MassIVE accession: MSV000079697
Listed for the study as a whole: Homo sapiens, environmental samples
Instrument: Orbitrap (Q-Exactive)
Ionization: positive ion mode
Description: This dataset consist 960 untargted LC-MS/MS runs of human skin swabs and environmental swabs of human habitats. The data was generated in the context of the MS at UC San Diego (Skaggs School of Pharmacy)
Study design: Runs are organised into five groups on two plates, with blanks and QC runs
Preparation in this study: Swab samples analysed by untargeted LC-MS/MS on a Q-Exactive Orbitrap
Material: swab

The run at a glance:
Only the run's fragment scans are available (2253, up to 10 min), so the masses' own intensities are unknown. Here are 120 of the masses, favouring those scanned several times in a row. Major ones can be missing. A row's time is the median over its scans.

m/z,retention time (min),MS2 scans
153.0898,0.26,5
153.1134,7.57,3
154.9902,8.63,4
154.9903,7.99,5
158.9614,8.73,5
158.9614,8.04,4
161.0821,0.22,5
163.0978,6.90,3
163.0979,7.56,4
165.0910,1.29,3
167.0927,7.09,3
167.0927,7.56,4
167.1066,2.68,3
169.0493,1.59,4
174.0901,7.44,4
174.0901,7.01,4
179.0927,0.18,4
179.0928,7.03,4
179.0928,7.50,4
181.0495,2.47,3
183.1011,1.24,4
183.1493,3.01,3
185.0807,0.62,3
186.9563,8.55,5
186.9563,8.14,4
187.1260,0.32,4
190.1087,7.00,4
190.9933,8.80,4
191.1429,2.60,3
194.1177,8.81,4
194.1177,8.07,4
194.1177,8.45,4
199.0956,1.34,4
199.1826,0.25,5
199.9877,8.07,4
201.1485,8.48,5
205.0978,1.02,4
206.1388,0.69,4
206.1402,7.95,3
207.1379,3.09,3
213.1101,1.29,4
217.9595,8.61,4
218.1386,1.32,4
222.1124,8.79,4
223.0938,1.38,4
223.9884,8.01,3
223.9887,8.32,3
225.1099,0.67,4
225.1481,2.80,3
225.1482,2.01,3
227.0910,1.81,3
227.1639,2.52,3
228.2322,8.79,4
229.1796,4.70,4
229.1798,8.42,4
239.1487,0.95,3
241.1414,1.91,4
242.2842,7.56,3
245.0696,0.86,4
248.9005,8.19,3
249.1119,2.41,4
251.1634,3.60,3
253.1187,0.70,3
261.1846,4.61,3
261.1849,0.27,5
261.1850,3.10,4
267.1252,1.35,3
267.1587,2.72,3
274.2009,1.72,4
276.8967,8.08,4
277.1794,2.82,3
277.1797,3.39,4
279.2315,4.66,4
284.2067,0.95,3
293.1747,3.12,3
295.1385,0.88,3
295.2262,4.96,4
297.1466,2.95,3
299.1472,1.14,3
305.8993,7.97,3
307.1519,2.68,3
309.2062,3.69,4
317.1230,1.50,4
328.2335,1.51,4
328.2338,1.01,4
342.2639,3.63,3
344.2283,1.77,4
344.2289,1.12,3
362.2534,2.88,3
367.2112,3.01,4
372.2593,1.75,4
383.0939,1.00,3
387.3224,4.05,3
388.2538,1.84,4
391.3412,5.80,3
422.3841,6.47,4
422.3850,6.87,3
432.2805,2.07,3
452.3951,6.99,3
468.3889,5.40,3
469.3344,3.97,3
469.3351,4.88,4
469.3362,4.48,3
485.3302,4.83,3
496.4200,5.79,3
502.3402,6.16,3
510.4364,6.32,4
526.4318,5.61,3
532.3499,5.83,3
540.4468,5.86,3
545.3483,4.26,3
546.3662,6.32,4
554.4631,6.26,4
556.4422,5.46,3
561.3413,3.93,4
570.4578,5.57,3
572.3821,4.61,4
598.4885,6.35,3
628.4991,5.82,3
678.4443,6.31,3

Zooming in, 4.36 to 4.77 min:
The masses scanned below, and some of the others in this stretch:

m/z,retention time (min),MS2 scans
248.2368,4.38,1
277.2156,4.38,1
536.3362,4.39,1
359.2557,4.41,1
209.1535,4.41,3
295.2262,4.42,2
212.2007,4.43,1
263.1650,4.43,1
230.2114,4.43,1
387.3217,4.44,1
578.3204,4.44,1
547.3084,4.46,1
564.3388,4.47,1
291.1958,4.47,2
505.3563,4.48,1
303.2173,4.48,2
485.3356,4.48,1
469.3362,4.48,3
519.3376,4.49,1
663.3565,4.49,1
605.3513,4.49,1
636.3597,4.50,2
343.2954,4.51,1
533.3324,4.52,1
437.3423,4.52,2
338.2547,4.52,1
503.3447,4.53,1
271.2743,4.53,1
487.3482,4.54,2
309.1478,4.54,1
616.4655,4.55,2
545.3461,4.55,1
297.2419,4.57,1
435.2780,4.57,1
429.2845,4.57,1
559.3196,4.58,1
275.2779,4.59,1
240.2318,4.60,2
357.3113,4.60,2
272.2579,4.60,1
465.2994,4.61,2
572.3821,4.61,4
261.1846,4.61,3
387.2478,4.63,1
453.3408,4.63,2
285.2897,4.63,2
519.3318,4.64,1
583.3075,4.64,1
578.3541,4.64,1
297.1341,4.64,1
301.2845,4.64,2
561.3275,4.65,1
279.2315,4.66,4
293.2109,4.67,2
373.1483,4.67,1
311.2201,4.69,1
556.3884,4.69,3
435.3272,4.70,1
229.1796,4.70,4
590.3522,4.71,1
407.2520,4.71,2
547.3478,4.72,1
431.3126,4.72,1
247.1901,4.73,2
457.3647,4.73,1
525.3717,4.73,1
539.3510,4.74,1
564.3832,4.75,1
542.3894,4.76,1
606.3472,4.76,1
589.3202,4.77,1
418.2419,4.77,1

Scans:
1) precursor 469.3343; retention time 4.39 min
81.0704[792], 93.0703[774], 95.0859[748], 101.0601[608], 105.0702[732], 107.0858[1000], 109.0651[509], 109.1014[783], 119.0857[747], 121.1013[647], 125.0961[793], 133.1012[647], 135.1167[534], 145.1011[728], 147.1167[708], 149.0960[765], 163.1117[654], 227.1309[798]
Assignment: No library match. No formula scored well. Small ions: 163.1117 C11H15O+, 149.0960 C10H13O+, 147.1167 C11H15+, 145.1011 C11H13+, 135.1167 C10H15+, 133.1012 C10H13+, 125.0961 C8H13O+, 121.1013 C9H13+, 119.0857 C9H11+, 109.1014 C8H13+, 109.0651 C7H9O+, 107.0858 C8H11+, 105.0702 C8H9+, 101.0601 C5H9O2+, 95.0859 C7H11+, 93.0703 C7H9+, 81.0704 C6H9+.

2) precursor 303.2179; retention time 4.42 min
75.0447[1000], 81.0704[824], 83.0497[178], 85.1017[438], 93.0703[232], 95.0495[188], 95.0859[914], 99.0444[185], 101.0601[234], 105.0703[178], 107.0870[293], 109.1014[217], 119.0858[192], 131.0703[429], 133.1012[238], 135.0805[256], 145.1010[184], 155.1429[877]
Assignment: Ion formula probably C16H31O5+.
Peak assignments:
  75.0447: C3H7O2+
  81.0704: C6H9+
  83.0497: C5H7O+
  85.1017: C6H13+
  93.0703: C7H9+
  95.0495: C6H7O+
  95.0859: C7H11+
  99.0444: C5H7O2+
  101.0601: C5H9O2+
  105.0703: C8H9+
  109.1014: C8H13+ (C8H18O5 lost)
  119.0858: C9H11+
  131.0703: C6H11O3+ (C10H20O2 lost)
  133.1012: C10H13+
  135.0805: C9H11O+
  145.1010: C11H13+
  155.1429: C10H19O+ (C6H12O4 lost)

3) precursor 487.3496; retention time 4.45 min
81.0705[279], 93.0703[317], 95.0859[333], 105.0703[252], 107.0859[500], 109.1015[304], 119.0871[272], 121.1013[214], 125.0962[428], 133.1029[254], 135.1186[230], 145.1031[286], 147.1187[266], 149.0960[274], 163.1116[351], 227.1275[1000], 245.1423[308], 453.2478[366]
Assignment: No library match. No formula scored well. Small ions: 163.1116 C11H15O+, 149.0960 C10H13O+, 125.0962 C8H13O+, 121.1013 C9H13+, 109.1015 C8H13+, 107.0859 C8H11+, 105.0703 C8H9+, 95.0859 C7H11+, 93.0703 C7H9+, 81.0705 C6H9+.

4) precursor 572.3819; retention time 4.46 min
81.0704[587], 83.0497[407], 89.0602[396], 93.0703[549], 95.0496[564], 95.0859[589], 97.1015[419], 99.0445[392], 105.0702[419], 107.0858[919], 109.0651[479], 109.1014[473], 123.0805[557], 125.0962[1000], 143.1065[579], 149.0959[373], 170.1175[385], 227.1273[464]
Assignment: Ion formula probably C30H54NO9+. The call may need more than this one scan.
Peak assignments:
  81.0704: C6H9+
  83.0497: C5H7O+
  89.0602: C4H9O2+
  93.0703: C7H9+
  95.0496: C6H7O+
  95.0859: C7H11+
  97.1015: C7H13+
  99.0445: C5H7O2+
  105.0702: C8H9+
  107.0858: C8H11+
  109.0651: C7H9O+
  109.1014: C8H13+
  125.0962: C8H13O+
  143.1065: C8H15O2+
  149.0959: C10H13O+
  170.1175: C9H16NO2+
  227.1273: C12H19O4+

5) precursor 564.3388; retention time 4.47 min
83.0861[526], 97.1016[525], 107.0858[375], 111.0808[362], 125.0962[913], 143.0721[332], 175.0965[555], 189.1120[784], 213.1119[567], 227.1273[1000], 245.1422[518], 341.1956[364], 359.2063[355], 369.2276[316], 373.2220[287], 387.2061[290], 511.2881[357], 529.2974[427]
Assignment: Composition C27H50NO11+; not identified further.
Peak assignments:
  83.0861: C6H11+
  97.1016: C7H13+
  107.0858: C8H11+
  111.0808: C7H11O+
  125.0962: C8H13O+
  175.0965: C8H15O4+
  189.1120: C9H17O4+
  213.1119: C11H17O4+
  227.1273: C12H19O4+
  245.1422: C15H19NO2+•
  341.1956: C18H29O6+
  359.2063: C18H31O7+
  369.2276: C20H33O6+ (C7H17NO5 lost)
  373.2220: C19H33O7+ (C8H17NO4 lost)

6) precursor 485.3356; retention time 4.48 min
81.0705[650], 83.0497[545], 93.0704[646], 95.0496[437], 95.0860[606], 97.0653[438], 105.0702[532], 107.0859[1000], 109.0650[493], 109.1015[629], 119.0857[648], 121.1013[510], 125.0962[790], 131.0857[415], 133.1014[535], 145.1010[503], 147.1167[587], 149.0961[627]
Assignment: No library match. Tentative formulas, best first: C29H45N2O4+, score 0.14. Small ions: 149.0961 C10H13O+, 147.1167 C11H15+, 145.1010 C11H13+, 133.1014 C10H13+, 131.0857 C10H11+, 125.0962 C8H13O+, 121.1013 C9H13+, 119.0857 C9H11+, 109.1015 C8H13+, 109.0650 C7H9O+, 107.0859 C8H11+, 105.0702 C8H9+, 97.0653 C6H9O+, 95.0860 C7H11+, 95.0496 C6H7O+, 93.0704 C7H9+, 83.0497 C5H7O+, 81.0705 C6H9+.

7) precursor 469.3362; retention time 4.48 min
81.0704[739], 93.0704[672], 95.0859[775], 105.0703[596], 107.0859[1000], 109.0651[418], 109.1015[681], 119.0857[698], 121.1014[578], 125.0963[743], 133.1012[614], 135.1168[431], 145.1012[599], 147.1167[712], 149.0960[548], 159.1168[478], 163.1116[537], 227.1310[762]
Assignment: Ion formula probably C23H49O9+. This ion alone may not settle the call.
Peak assignments:
  81.0704: C6H9+
  93.0704: C7H9+
  95.0859: C7H11+
  105.0703: C8H9+
  107.0859: C8H11+
  109.0651: C7H9O+
  109.1015: C8H13+
  119.0857: C9H11+
  121.1014: C9H13+
  125.0963: C8H13O+
  133.1012: C10H13+
  135.1168: C10H15+
  145.1012: C11H13+
  147.1167: C11H15+
  149.0960: C10H13O+
  159.1168: C12H15+
  163.1116: C11H15O+

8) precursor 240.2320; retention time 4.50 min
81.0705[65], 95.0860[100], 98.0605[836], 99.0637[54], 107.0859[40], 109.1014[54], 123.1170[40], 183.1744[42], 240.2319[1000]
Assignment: Ion formula probably C15H30NO+. Possibly formed in the source.
Peak assignments:
  81.0705: C6H9+ (C9H21NO lost)
  95.0860: C7H11+ (C8H19NO lost)
  98.0605: C5H8NO+ (C10H22 lost)
  107.0859: C8H11+
  109.1014: C8H13+ (C7H17NO lost)
  123.1170: C9H15+ (C6H15NO lost)
  183.1744: C12H23O+ (C3H7N lost)
  240.2319: precursor

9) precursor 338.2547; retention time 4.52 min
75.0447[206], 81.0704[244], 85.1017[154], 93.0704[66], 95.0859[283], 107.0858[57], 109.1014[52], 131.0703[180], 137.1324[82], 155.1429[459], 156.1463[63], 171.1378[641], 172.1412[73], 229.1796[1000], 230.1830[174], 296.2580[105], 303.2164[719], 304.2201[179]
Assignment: Tentatively [3-(2,3-dihydroxypropoxy)-2-hydroxypropyl] decanoate, CCCCCCCCCC(=O)OCC(O)COCC(O)CO (C16H32O6, [M+NH4]+).
Peak assignments:
  75.0447: C3H7O2+
  81.0704: C6H9+
  85.1017: C6H13+
  93.0704: C7H9+
  95.0859: C7H11+
  107.0858: C8H11+
  109.1014: C8H13+
  131.0703: C6H11O3+
  137.1324: C10H17+
  155.1429: C10H19O+
  171.1378: C10H19O2+
  229.1796: C13H25O3+
  303.2164: C16H31O5+ (H2O + NH3 lost)
Candidates for C16H32O6 [M+NH4]+, with the chance of each:
  [3-(2,3-dihydroxypropoxy)-2-hydroxypropyl] decanoate, CCCCCCCCCC(=O)OCC(O)COCC(O)CO (52%)
  [2-(2,3-dihydroxypropoxy)-3-hydroxypropyl] decanoate, CCCCCCCCCC(=O)OCC(CO)OCC(O)CO (4%)
  other (44%)

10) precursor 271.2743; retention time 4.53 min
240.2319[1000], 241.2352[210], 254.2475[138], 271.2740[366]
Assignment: Tentatively N-[3-(methylamino)propyl]dodecanamide, CCCCCCCCCCCC(=O)NCCCNC or a related isomer (C16H34N2O, [M+H]+).
Peak assignments:
  240.2319: C15H30NO+ (CH5N lost)
  254.2475: C16H32NO+ (NH3 lost)
  271.2740: precursor

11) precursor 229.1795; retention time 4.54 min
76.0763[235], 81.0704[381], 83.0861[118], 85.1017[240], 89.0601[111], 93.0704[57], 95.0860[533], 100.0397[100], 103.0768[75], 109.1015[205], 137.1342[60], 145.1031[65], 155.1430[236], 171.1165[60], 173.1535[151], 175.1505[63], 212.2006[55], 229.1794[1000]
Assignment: Likely the lipid MG 10:0 (C13H26O4, [M+H-H2O]+).
Peak assignments:
  81.0704: C6H9+ (C7H16O3 lost)
  83.0861: C6H11+ (C7H14O3 lost)
  85.1017: C6H13+ (C7H12O3 lost)
  93.0704: C7H9+
  95.0860: C7H11+ (C6H14O3 lost)
  109.1015: C8H13+ (C5H12O3 lost)
  155.1430: C10H19O+ (C3H6O2 lost)
  173.1535: C10H21O2+ (C3H4O lost)
  229.1794: precursor

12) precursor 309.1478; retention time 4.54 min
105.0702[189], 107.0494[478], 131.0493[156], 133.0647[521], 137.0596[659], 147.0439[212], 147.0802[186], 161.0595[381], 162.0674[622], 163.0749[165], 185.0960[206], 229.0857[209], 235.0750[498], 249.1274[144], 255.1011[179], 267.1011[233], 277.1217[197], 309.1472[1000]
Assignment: Composition C20H21O3+; not identified further.
Peak assignments:
  105.0702: C8H9+
  107.0494: C7H7O+
  131.0493: C9H7O+ (C11H14O2 lost)
  133.0647: C9H9O+ (C11H12O2 lost)
  137.0596: C8H9O2+ (C12H12O lost)
  147.0439: C9H7O2+ (C11H14O lost)
  147.0802: C10H11O+ (C10H10O2 lost)
  161.0595: C10H9O2+ (C10H12O lost)
  162.0674: C10H10O2+•
  163.0749: C10H11O2+ (C10H10O lost)
  185.0960: C13H13O+ (C7H8O2 lost)
  229.0857: C14H13O3+ (C6H8 lost)
  235.0750: C16H11O2+ (C4H10O lost)
  249.1274: C18H17O+ (C2H4O2 lost)
  255.1011: C16H15O3+ (C4H6 lost)
  267.1011: C17H15O3+ (C3H6 lost)
  277.1217: C19H17O2+ (CH4O lost)
  309.1472: precursor

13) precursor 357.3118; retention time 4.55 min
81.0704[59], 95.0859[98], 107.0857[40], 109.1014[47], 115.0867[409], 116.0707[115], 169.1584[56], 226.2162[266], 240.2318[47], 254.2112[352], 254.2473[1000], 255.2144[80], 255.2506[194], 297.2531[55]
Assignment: Ion C20H41N2O3+, likely [M+H]+ of C20H40N2O3; structure open.
Peak assignments:
  81.0704: C6H9+
  95.0859: C7H11+
  107.0857: C8H11+
  109.1014: C8H13+
  115.0867: C5H11N2O+
  116.0707: C5H10NO2+
  169.1584: C11H21O+ (C9H20N2O2 lost)
  226.2162: C14H28NO+ (C6H13NO2 lost)
  240.2318: C15H30NO+ (C5H11NO2 lost)
  254.2112: C15H28NO2+ (C5H13NO lost)
  254.2473: C16H32NO+ (C4H9NO2 lost)
  297.2531: C17H33N2O2+ (C3H8O lost)

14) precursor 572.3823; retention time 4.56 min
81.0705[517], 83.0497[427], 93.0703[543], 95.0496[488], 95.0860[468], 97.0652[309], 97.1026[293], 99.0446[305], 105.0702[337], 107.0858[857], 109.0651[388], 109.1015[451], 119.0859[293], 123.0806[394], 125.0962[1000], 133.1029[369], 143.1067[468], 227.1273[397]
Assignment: Ion formula probably C30H54NO9+.
Peak assignments:
  81.0705: C6H9+
  83.0497: C5H7O+
  93.0703: C7H9+
  95.0496: C6H7O+
  95.0860: C7H11+
  97.0652: C6H9O+
  99.0446: C5H7O2+
  105.0702: C8H9+
  107.0858: C8H11+
  109.0651: C7H9O+
  109.1015: C8H13+
  119.0859: C9H11+
  125.0962: C8H13O+
  143.1067: C8H15O2+
  227.1273: C12H19O4+

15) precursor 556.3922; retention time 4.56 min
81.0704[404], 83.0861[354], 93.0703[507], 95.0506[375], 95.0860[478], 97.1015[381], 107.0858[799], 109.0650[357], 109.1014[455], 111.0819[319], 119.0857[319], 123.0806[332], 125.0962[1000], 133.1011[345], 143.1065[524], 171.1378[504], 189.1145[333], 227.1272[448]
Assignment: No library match. No formula scored well. Small ions: 143.1065 C8H15O2+, 133.1011 C10H13+, 125.0962 C8H13O+, 119.0857 C9H11+, 109.1014 C8H13+, 109.0650 C7H9O+, 107.0858 C8H11+, 97.1015 C7H13+, 95.0860 C7H11+, 93.0703 C7H9+, 83.0861 C6H11+, 81.0704 C6H9+.

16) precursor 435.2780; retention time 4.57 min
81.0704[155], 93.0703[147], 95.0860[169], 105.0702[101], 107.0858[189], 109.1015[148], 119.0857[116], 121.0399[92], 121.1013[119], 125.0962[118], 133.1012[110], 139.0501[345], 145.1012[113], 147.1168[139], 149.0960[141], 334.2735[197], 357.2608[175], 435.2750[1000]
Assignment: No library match. Tentative formulas, best first: C23H39N4O2S+, score 0.13. Small ions: 149.0960 C10H13O+, 147.1168 C11H15+, 145.1012 C11H13+, 139.0501 C6H7N2O2+, 133.1012 C10H13+, 125.0962 C8H13O+, 121.1013 C9H13+, 119.0857 C9H11+, 109.1015 C8H13+, 107.0858 C8H11+, 105.0702 C8H9+, 95.0860 C7H11+, 93.0703 C7H9+, 81.0704 C6H9+.

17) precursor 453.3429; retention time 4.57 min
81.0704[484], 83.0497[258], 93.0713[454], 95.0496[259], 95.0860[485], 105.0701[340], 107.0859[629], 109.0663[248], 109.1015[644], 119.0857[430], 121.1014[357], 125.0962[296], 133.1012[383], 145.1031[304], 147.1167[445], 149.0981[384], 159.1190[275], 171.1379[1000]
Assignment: Ion formula probably C24H45N4O4+. The call may need more than this one scan.
Peak assignments:
  81.0704: C6H9+
  83.0497: C5H7O+
  95.0496: C6H7O+
  95.0860: C7H11+
  105.0701: C8H9+
  107.0859: C8H11+
  109.1015: C8H13+
  119.0857: C9H11+
  121.1014: C9H13+
  125.0962: C8H13O+
  133.1012: C10H13+
  147.1167: C11H15+
  171.1379: C10H19O2+
Candidates for C24H44N4O4 [M+H]+, with the chance of each:
  O=C1CCCCCNC(=O)CCCCCNC(=O)CCCCCNC(=O)CCCCCN1 (20%)
  other (80%)

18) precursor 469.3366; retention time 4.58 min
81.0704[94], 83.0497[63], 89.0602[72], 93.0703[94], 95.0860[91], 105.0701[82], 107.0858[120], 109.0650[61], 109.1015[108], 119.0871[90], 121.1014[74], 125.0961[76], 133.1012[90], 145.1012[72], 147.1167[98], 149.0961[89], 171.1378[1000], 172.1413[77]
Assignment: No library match. Tentative formulas, best first: C23H49O9+, score 0.52. If right, neutral C23H48O9, [M+H]+. If C23H49O9+: assigned product ions: 171.1378 C10H19O2+, 149.0961 C10H13O+, 147.1167 C11H15+, 145.1012 C11H13+, 133.1012 C10H13+, 125.0961 C8H13O+, 121.1014 C9H13+, 109.1015 C8H13+, 109.0650 C7H9O+, 107.0858 C8H11+, 105.0701 C8H9+, 95.0860 C7H11+, 93.0703 C7H9+, 89.0602 C4H9O2+, 83.0497 C5H7O+, 81.0704 C6H9+.

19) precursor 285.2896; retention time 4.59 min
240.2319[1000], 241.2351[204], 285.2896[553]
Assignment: [M+H]+ of C17H36N2O; probably N-[3-(Dimethylamino)propyl]dodecanamide, CCCCCCCCCCCC(=O)NCCCN(C)C or a near isomer.
Peak assignments:
  240.2319: C15H30NO+ (C2H7N lost)
  285.2896: precursor

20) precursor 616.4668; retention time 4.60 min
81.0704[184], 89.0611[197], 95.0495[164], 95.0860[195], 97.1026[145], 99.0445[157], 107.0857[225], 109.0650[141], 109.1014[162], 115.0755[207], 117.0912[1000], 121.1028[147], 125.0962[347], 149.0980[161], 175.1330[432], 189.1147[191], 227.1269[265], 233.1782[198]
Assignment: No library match. No formula scored well. Small ions: 125.0962 C8H13O+, 117.0912 C6H13O2+, 115.0755 C6H11O2+, 109.1014 C8H13+, 109.0650 C7H9O+, 107.0857 C8H11+, 99.0445 C5H7O2+, 95.0860 C7H11+, 95.0495 C6H7O+, 81.0704 C6H9+.

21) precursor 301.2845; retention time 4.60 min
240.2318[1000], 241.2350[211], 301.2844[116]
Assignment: [M+H]+ of C17H36N2O2; probably lauramidopropyl dimethylamine oxide, CCCCCCCCCCCC(=O)NCCC[N+](C)(C)[O-] or a near isomer. Likely class: Fatty Acyls.
Peak assignments:
  240.2318: C15H30NO+ (C2H7NO lost)
  301.2844: precursor

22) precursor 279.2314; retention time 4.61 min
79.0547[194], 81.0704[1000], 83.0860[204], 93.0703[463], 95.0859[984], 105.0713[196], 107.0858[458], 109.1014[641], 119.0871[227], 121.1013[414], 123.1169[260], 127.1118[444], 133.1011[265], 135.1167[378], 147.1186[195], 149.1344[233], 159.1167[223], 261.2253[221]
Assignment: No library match. Tentative formulas, best first: C18H31O2+, score 0.73. If C18H31O2+: fragments: 135.1167 C10H15+, 133.1011 C10H13+, 127.1118 C8H15O+, 123.1169 C9H15+, 121.1013 C9H13+, 109.1014 C8H13+, 107.0858 C8H11+, 95.0859 C7H11+, 93.0703 C7H9+, 83.0860 C6H11+, 81.0704 C6H9+, 79.0547 C6H7+.

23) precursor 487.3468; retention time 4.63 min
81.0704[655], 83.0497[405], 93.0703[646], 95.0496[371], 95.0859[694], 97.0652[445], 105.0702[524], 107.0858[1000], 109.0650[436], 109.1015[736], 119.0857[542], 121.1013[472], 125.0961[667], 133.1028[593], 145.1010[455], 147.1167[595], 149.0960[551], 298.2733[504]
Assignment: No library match. No formula scored well. Small ions: 149.0960 C10H13O+, 147.1167 C11H15+, 145.1010 C11H13+, 125.0961 C8H13O+, 121.1013 C9H13+, 119.0857 C9H11+, 109.1015 C8H13+, 109.0650 C7H9O+, 107.0858 C8H11+, 105.0702 C8H9+, 97.0652 C6H9O+, 95.0859 C7H11+, 95.0496 C6H7O+, 93.0703 C7H9+, 83.0497 C5H7O+, 81.0704 C6H9+.

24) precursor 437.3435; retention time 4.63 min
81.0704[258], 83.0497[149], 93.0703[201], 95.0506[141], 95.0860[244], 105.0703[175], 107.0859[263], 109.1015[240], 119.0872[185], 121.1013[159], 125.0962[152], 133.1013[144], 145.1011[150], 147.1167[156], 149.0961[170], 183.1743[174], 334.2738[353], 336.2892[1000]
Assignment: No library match. No formula scored well. Small ions: 149.0961 C10H13O+, 147.1167 C11H15+, 145.1011 C11H13+, 133.1013 C10H13+, 125.0962 C8H13O+, 121.1013 C9H13+, 109.1015 C8H13+, 107.0859 C8H11+, 105.0703 C8H9+, 95.0860 C7H11+, 93.0703 C7H9+, 83.0497 C5H7O+, 81.0704 C6H9+.

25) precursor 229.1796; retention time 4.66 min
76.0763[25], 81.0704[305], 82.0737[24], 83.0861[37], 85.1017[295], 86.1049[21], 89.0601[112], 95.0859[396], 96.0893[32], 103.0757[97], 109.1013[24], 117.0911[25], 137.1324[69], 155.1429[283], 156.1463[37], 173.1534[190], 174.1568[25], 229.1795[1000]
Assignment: Likely the lipid MG 10:0 (C13H26O4, [M+H-H2O]+).
Peak assignments:
  81.0704: C6H9+ (C7H16O3 lost)
  83.0861: C6H11+ (C7H14O3 lost)
  85.1017: C6H13+ (C7H12O3 lost)
  95.0859: C7H11+ (C6H14O3 lost)
  103.0757: C5H11O2+ (C8H14O lost)
  109.1013: C8H13+ (C5H12O3 lost)
  117.0911: C6H13O2+ (C7H12O lost)
  137.1324: C10H17+ (C3H8O3 lost)
  155.1429: C10H19O+ (C3H6O2 lost)
  173.1534: C10H21O2+ (C3H4O lost)
  229.1795: precursor

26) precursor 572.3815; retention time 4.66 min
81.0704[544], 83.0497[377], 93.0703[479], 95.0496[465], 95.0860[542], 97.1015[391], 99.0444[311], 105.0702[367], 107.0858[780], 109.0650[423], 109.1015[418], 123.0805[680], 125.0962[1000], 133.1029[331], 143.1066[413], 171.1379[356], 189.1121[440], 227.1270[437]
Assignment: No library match. No formula scored well. Small ions: 171.1379 C10H19O2+, 143.1066 C8H15O2+, 125.0962 C8H13O+, 109.1015 C8H13+, 109.0650 C7H9O+, 107.0858 C8H11+, 105.0702 C8H9+, 99.0444 C5H7O2+, 97.1015 C7H13+, 95.0860 C7H11+, 95.0496 C6H7O+, 93.0703 C7H9+, 83.0497 C5H7O+, 81.0704 C6H9+.

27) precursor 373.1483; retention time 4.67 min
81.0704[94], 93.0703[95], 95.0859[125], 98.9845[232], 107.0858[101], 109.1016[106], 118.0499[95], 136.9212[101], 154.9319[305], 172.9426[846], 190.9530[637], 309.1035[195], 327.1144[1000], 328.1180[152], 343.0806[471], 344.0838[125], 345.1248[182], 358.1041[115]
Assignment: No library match. No formula scored well. Small ions: 118.0499 C4H8NO3+, 109.1016 C8H13+, 107.0858 C8H11+, 95.0859 C7H11+, 93.0703 C7H9+, 81.0704 C6H9+.

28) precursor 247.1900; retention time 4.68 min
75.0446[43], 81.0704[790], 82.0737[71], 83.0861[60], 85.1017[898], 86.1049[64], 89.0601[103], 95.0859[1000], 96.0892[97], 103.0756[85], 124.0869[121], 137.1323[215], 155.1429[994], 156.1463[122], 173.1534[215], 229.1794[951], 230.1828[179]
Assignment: Appears at about the same time as scan 11, and the two masses fit one molecule, C13H26O4, as [M+H-H2O]+ there and [M+H]+ here. Tentatively the lipid MG 10:0 (C13H26O4, [M+H]+).
Peak assignments:
  75.0446: C3H7O2+ (C10H20O2 lost)
  81.0704: C6H9+
  83.0861: C6H11+ (C7H16O4 lost)
  85.1017: C6H13+ (C7H14O4 lost)
  89.0601: C4H9O2+ (C9H18O2 lost)
  95.0859: C7H11+
  103.0756: C5H11O2+ (C8H16O2 lost)
  137.1323: C10H17+
  155.1429: C10H19O+ (C3H8O3 lost)
  173.1534: C10H21O2+ (C3H6O2 lost)
  229.1794: C13H25O3+ (H2O lost)

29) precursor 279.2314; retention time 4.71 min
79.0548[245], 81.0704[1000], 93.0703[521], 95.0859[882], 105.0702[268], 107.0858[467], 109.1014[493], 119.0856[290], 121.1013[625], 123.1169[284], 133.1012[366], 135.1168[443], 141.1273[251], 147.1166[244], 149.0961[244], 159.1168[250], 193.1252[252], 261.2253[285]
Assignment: Likely the lipid FA 18:3 (C18H30O2, [M+H]+).
Peak assignments:
  79.0548: C6H7+
  81.0704: C6H9+ (C12H22O2 lost)
  93.0703: C7H9+ (C11H22O2 lost)
  95.0859: C7H11+ (C11H20O2 lost)
  105.0702: C8H9+ (C10H22O2 lost)
  107.0858: C8H11+ (C10H20O2 lost)
  109.1014: C8H13+ (C10H18O2 lost)
  119.0856: C9H11+ (C9H20O2 lost)
  121.1013: C9H13+ (C9H18O2 lost)
  123.1169: C9H15+ (C9H16O2 lost)
  133.1012: C10H13+ (C8H18O2 lost)
  135.1168: C10H15+ (C8H16O2 lost)
  141.1273: C9H17O+ (C9H14O lost)
  147.1166: C11H15+ (C7H16O2 lost)
  149.0961: C10H13O+ (C8H18O lost)

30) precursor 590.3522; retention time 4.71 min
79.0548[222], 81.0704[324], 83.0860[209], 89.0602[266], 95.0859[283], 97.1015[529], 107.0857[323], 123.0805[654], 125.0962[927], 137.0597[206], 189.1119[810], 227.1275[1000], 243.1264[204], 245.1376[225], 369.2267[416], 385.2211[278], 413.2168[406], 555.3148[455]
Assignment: Ion formula probably C29H52NO11+.
Peak assignments:
  79.0548: C6H7+
  81.0704: C6H9+
  83.0860: C6H11+
  89.0602: C4H9O2+
  95.0859: C7H11+
  97.1015: C7H13+
  107.0857: C8H11+
  125.0962: C8H13O+
  137.0597: C8H9O2+
  189.1119: C9H17O4+
  227.1275: C12H19O4+
  243.1264: C15H17NO2+•
  245.1376: C12H21O5+
  369.2267: C20H33O6+
  385.2211: C20H33O7+
  413.2168: C21H33O8+ (C8H19NO3 lost)
  555.3148: C29H47O10+ (H2O + NH3 lost)

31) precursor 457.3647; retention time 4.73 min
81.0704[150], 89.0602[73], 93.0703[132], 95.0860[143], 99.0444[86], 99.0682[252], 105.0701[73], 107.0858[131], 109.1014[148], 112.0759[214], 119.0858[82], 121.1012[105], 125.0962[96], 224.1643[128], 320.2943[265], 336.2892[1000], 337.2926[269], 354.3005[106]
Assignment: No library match. Tentative formulas, best first: C25H49N2O5+, score 0.22. Small ions: 125.0962 C8H13O+, 121.1012 C9H13+, 119.0858 C9H11+, 112.0759 C6H10NO+, 109.1014 C8H13+, 107.0858 C8H11+, 105.0701 C8H9+, 99.0444 C5H7O2+, 95.0860 C7H11+, 93.0703 C7H9+, 89.0602 C4H9O2+, 81.0704 C6H9+.

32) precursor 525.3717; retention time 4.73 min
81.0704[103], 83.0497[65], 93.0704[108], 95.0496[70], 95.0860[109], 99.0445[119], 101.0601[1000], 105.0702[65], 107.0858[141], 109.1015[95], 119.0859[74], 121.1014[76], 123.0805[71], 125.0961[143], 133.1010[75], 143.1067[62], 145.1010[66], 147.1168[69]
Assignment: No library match. Tentative formulas, best first: C37H49O2+, score 0.80. If C37H49O2+: assigned product ions: 147.1168 C11H15+, 145.1010 C11H13+, 143.1067 C8H15O2+, 133.1010 C10H13+, 125.0961 C8H13O+, 121.1014 C9H13+, 119.0859 C9H11+, 109.1015 C8H13+, 107.0858 C8H11+, 105.0702 C8H9+, 101.0601 C5H9O2+, 99.0445 C5H7O2+, 95.0860 C7H11+, 95.0496 C6H7O+, 93.0704 C7H9+, 83.0497 C5H7O+, 81.0704 C6H9+.

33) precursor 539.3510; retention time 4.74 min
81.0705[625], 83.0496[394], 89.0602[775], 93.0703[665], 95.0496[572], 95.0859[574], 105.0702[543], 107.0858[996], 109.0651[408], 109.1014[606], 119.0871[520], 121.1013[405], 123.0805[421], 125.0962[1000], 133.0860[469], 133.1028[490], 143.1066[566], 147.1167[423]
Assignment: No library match. No formula scored well. Small ions: 147.1167 C11H15+, 143.1066 C8H15O2+, 133.0860 C6H13O3+, 125.0962 C8H13O+, 121.1013 C9H13+, 109.1014 C8H13+, 109.0651 C7H9O+, 107.0858 C8H11+, 105.0702 C8H9+, 95.0859 C7H11+, 95.0496 C6H7O+, 93.0703 C7H9+, 89.0602 C4H9O2+, 83.0496 C5H7O+, 81.0705 C6H9+. Often a marker: 133.0860 (polyethylene glycol unit), 89.0602 (polyethylene glycol unit); isomers are possible.

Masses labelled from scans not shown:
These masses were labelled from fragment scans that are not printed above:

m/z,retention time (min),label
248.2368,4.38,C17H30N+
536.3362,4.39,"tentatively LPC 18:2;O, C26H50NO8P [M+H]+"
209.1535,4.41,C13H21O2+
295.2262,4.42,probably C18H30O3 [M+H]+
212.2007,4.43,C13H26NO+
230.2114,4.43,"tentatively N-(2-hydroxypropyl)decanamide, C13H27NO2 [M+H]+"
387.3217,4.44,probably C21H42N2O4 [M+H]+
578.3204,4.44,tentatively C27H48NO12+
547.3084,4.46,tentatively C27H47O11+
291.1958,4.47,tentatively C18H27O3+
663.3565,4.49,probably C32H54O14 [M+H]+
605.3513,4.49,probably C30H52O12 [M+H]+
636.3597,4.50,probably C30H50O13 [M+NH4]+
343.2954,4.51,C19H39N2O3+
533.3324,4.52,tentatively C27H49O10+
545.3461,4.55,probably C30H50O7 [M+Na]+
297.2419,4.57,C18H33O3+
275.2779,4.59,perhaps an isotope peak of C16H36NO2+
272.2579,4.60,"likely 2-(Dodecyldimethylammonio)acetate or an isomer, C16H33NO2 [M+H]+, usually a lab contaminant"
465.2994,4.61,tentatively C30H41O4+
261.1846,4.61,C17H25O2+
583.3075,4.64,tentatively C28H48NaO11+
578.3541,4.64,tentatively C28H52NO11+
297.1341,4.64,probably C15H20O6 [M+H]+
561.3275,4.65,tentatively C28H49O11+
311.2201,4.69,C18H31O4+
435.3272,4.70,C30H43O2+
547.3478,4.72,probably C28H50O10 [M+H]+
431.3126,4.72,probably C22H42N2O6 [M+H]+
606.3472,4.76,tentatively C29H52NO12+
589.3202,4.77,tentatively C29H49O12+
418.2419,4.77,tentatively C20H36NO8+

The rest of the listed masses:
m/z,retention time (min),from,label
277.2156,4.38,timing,probably [M+H-H2O]+ of the molecule that gives 295.2262 (C18H30O3)
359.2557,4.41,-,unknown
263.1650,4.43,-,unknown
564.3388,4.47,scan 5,C27H50NO11+
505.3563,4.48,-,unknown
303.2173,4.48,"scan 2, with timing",probably [M+H-H2O]+ of the molecule that gives 338.2547 (C16H32O6)
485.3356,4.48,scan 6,unknown
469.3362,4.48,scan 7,tentatively C23H49O9+
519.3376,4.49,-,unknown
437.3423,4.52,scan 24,unknown
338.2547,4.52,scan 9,"tentatively [3-(2,3-dihydroxypropoxy)-2-hydroxypropyl] decanoate, C16H32O6 [M+NH4]+"
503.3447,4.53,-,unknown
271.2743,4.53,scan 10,"tentatively N-[3-(methylamino)propyl]dodecanamide or an isomer, C16H34N2O [M+H]+, usually a lab contaminant"
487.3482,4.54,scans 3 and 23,unknown
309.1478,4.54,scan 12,C20H21O3+
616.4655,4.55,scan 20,unknown
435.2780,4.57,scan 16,unknown
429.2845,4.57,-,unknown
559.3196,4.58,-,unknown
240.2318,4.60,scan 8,tentatively C15H30NO+
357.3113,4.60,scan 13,probably C20H40N2O3 [M+H]+
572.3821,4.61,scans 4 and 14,tentatively C30H54NO9+
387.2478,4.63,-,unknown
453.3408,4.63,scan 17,tentatively C24H45N4O4+
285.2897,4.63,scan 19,"likely N-[3-(Dimethylamino)propyl]dodecanamide or an isomer, C17H36N2O [M+H]+, usually a lab contaminant"
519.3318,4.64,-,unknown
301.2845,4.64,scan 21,"likely lauramidopropyl dimethylamine oxide or an isomer, C17H36N2O2 [M+H]+, usually a lab contaminant"
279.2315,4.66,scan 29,"likely FA 18:3, C18H30O2 [M+H]+"
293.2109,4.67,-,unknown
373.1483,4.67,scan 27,unknown
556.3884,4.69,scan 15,unknown
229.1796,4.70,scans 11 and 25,"likely MG 10:0, C13H26O4 [M+H-H2O]+"
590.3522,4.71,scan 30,tentatively C29H52NO11+
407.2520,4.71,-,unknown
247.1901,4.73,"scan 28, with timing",probably [M+H]+ of the molecule that gives 229.1796 (likely MG 10:0)
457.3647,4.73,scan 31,unknown
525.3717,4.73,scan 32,unknown
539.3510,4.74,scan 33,unknown
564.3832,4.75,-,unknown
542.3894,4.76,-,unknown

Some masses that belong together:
- At 4.42 min, 2 masses probably come from one molecule, C18H30O3: 295.2262 [M+H]+ and 277.2156 [M+H-H2O]+.
- At 4.52 min, 2 masses probably come from one molecule, tentatively [3-(2,3-dihydroxypropoxy)-2-hydroxypropyl] decanoate (C16H32O6): 338.2547 [M+NH4]+ and 303.2173 [M+H-H2O]+.
- At 4.70 min, 2 masses probably come from one molecule, likely MG 10:0 (C13H26O4): 229.1796 [M+H-H2O]+ and 247.1901 [M+H]+.